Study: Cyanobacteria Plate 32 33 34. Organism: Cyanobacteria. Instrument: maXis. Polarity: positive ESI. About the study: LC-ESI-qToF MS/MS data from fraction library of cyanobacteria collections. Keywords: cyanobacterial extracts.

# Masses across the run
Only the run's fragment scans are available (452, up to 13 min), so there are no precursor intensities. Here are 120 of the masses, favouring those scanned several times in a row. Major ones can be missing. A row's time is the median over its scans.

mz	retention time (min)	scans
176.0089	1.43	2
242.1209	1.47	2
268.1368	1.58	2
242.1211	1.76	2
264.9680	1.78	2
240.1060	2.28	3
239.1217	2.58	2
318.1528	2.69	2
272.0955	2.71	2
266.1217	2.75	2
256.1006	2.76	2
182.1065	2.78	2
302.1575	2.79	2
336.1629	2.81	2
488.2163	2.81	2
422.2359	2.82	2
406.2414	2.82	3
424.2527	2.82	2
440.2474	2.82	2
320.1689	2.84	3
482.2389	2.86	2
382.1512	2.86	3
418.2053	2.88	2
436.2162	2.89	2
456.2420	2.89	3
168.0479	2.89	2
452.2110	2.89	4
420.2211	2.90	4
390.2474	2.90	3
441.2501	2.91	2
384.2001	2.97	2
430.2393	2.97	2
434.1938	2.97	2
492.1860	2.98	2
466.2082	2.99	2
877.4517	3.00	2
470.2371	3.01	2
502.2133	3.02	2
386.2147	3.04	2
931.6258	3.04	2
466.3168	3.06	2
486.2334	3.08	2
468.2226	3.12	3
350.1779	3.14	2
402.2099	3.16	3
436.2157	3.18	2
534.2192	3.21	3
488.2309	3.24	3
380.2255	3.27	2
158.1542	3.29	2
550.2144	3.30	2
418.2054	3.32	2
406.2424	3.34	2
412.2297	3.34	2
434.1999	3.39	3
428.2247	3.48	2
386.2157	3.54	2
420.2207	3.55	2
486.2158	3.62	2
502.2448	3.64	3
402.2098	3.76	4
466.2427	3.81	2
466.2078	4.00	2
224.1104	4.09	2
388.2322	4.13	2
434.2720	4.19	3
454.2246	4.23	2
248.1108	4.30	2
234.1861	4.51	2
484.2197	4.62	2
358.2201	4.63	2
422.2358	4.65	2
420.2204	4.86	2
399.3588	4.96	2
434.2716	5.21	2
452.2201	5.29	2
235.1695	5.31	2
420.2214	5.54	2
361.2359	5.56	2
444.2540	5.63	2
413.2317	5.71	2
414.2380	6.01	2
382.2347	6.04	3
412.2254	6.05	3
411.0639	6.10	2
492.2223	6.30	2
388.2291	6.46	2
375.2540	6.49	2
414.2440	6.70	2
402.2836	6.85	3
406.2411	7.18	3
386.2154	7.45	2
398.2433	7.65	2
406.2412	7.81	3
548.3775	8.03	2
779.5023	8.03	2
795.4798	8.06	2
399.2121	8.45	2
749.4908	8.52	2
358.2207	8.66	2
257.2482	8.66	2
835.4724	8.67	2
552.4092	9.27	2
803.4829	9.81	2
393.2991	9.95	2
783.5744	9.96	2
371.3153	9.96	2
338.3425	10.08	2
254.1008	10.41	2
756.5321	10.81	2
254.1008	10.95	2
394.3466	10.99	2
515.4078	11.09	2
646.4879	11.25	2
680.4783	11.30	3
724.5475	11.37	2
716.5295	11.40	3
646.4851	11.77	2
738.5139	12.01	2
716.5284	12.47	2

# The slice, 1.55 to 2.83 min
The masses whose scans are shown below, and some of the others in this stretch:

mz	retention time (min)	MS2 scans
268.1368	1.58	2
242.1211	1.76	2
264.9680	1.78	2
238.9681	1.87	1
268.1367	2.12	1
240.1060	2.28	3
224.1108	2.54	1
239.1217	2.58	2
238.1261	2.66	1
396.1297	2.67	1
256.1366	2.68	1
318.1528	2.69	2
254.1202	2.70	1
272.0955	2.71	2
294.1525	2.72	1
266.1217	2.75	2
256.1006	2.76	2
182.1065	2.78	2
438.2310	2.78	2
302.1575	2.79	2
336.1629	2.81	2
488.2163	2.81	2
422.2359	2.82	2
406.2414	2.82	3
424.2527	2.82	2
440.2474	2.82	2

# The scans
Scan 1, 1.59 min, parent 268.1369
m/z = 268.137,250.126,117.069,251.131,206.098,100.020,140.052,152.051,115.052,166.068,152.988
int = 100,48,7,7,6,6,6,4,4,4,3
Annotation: Ion C14H22NO2S+, likely [M+H]+ of C14H21NO2S; structure open. Likely class: Azoles. A better scan would help confirm this.

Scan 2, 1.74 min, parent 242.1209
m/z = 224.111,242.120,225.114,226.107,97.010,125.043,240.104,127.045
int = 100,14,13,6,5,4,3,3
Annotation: Ion C12H20NO2S+, likely [M+H]+ of C12H19NO2S; structure open.

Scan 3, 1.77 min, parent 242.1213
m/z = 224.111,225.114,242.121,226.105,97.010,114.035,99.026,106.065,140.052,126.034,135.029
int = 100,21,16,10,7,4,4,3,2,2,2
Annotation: Ion C12H20NO2S+, likely [M+H]+ of C12H19NO2S; structure open.

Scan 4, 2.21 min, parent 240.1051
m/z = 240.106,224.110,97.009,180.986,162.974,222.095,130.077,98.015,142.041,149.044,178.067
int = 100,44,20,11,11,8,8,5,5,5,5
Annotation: Ion formula C12H18NO2S+; adduct and structure open. A better scan would help confirm this.

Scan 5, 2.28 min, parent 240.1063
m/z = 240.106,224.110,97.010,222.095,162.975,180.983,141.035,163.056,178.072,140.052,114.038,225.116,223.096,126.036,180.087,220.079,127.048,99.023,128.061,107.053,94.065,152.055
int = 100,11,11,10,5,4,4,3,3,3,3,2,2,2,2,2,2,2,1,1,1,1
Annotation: Ion C12H18NO2S+, likely [M+H]+ of C12H17NO2S; structure open.

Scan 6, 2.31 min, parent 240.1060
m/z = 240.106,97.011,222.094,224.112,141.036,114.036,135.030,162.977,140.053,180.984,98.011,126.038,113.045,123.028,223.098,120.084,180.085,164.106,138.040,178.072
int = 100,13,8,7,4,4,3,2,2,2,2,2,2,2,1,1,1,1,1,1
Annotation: Ion C12H18NO2S+, likely [M+H]+ of C12H17NO2S; structure open.

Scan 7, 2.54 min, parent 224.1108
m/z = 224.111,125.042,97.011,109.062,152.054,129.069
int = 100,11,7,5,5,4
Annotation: [M+H]+ of C12H17NOS; a weak lead is Tiletamine, CCNC1(c2cccs2)CCCCC1=O or something close to it.
Chance of each structure for C12H17NOS [M+H]+:
  Tiletamine, CCNC1(c2cccs2)CCCCC1=O: 48%
  not listed: 52%

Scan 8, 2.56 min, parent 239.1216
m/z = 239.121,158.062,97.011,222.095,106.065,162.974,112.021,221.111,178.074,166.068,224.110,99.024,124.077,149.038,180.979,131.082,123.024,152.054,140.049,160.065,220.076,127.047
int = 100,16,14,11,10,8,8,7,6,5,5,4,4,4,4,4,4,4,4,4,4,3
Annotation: Ion C12H19N2OS+, likely [M+H]+ of C12H18N2OS; structure open.

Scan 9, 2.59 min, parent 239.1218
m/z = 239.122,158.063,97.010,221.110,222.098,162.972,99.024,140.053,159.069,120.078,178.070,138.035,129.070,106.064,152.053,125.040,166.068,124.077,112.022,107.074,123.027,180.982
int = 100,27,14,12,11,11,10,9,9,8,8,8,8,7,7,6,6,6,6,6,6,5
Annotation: Ion formula probably C12H19N2OS+.
Chance of each structure for C12H18N2OS [M+H]+:
  CCCC1CCc2c(sc(N)c2C(N)=O)C1: 38%
  not listed: 62%

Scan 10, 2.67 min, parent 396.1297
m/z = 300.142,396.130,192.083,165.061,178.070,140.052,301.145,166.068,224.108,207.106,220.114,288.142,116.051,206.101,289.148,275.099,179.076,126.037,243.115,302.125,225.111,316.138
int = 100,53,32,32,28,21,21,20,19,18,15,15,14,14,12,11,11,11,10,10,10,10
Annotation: No confident match or formula.

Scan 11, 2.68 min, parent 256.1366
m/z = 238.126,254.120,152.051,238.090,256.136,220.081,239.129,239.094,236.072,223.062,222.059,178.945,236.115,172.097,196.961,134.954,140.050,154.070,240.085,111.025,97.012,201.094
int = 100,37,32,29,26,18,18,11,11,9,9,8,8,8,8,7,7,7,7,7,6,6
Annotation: Ion C13H22NO2S+, likely [M+H]+ of C13H21NO2S; structure open.

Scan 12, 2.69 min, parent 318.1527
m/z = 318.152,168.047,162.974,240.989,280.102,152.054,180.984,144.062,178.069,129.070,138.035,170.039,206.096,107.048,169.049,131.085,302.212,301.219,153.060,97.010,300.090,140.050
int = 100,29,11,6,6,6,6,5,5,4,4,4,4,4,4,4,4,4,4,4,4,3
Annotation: Ion formula probably C18H24NO2S+.

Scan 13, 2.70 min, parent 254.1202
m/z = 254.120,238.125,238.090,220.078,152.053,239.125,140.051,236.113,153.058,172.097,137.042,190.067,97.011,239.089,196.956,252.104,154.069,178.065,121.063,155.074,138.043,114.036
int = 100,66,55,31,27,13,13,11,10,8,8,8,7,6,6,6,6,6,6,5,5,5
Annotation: Formula candidates: C13H20NO2S+, score 0.78. Top candidate: [M+H]+ of C13H19NO2S.

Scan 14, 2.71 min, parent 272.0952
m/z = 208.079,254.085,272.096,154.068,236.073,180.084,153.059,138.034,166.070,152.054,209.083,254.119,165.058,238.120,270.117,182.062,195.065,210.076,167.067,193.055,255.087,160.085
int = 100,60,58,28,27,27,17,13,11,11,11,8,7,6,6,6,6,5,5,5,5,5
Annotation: Ion C12H18NO4S+, likely [M+H]+ of C12H17NO4S; structure open.
Chance of each structure for C12H17NO4S [M+H]+:
  Nc1cc(CCCC(=O)O)sc1CCCC(=O)O: 10%
  not listed: 90%

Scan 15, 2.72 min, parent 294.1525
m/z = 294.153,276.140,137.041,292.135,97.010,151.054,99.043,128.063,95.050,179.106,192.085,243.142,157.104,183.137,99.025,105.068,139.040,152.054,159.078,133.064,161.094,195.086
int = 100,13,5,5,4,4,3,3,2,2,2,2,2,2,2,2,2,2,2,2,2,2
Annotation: Ion C16H24NO2S+, likely [M+H]+ of C16H23NO2S; structure open.

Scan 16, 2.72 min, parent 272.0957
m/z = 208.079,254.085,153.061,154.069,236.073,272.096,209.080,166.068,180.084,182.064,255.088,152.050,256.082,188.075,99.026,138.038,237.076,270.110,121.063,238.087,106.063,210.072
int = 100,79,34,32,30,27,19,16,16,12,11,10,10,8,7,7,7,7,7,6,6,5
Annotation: Ion C12H18NO4S+, likely [M+H]+ of C12H17NO4S; structure open.
Chance of each structure for C12H17NO4S [M+H]+:
  Nc1cc(CCCC(=O)O)sc1CCCC(=O)O: 10%
  not listed: 90%

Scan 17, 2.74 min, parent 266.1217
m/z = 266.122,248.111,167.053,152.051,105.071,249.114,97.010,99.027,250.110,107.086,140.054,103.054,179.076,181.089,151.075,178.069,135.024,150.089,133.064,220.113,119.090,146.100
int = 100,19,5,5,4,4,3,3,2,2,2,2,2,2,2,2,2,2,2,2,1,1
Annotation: Ion C14H20NO2S+, likely [M+H]+ of C14H19NO2S; structure open.

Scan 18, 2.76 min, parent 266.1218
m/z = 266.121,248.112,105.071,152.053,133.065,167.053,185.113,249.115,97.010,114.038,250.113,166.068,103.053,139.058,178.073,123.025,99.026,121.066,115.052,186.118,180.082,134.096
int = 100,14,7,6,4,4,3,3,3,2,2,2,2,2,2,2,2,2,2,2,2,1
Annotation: Ion C14H20NO2S+, likely [M+H]+ of C14H19NO2S; structure open.

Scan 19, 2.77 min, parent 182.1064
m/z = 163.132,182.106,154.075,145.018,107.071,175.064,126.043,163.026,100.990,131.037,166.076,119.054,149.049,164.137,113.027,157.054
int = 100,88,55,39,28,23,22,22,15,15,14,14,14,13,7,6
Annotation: Losses from the precursor: C2H4 to 154.075, C4H8 to 126.043.

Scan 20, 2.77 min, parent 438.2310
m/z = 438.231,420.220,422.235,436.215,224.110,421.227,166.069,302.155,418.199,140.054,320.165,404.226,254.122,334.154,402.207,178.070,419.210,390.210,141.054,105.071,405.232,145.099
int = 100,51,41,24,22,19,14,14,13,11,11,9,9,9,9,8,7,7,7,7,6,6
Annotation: Ion formula probably C17H37NNaO10+. This ion alone may not settle the call.

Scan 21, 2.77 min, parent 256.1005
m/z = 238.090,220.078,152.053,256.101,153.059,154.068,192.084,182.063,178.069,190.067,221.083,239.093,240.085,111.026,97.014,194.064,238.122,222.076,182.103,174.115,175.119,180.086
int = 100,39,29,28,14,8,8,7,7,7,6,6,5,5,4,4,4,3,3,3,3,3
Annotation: Ion formula C12H18NO3S+; adduct and structure open.

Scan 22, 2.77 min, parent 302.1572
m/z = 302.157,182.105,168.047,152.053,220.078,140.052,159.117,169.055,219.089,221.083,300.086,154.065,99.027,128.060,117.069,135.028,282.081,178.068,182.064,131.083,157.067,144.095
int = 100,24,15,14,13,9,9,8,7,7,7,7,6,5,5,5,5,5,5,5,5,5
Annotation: By mass alone: 159.117 C12H15+.

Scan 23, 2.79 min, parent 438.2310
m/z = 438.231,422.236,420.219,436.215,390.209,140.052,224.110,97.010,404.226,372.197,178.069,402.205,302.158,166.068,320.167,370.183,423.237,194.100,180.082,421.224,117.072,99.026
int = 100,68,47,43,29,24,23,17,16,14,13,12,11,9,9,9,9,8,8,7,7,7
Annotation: Losses from the precursor: H2O to 420.219.

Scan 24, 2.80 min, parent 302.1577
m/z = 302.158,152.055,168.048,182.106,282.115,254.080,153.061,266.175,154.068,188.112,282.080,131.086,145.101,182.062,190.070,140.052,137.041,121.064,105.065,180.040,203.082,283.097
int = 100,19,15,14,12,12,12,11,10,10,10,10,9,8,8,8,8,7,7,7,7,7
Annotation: Ion formula probably C18H24NOS+. This ion alone may not settle the call.

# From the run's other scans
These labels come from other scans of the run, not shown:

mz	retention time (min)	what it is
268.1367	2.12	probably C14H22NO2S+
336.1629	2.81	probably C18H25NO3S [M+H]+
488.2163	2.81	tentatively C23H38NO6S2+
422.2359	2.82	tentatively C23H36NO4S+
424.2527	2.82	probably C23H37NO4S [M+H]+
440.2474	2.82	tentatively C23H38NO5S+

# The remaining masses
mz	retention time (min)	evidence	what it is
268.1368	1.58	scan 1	probably C14H21NO2S [M+H]+
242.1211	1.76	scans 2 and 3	probably C12H19NO2S [M+H]+
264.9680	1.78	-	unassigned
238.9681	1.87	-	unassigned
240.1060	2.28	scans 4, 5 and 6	probably C12H17NO2S [M+H]+
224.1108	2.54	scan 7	tentatively Tiletamine or an isomer, C12H17NOS [M+H]+
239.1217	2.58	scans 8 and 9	probably C12H18N2OS [M+H]+
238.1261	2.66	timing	probably [M+H-H2O]+ of the molecule that gives 256.1366 (C13H21NO2S)
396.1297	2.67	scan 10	unassigned
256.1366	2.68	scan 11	probably C13H21NO2S [M+H]+
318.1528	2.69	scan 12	tentatively C18H24NO2S+
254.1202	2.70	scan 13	unassigned
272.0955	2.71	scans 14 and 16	probably C12H17NO4S [M+H]+
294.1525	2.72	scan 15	probably C16H23NO2S [M+H]+
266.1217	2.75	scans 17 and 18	probably C14H19NO2S [M+H]+
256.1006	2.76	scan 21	C12H18NO3S+
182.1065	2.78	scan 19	unassigned
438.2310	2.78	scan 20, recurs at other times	tentatively C17H37NNaO10+ (perhaps background, or a peak's tail)
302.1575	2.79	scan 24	tentatively C18H24NOS+
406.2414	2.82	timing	probably [M+H-H2O]+ of the molecule that gives 424.2527 (C23H37NO4S)

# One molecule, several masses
- At 2.68 min, 2 masses probably come from one molecule, C13H21NO2S: 256.1366 [M+H]+ and 238.1261 [M+H-H2O]+.
- At 2.82 min, 2 masses probably come from one molecule, C23H37NO4S: 424.2527 [M+H]+ and 406.2414 [M+H-H2O]+.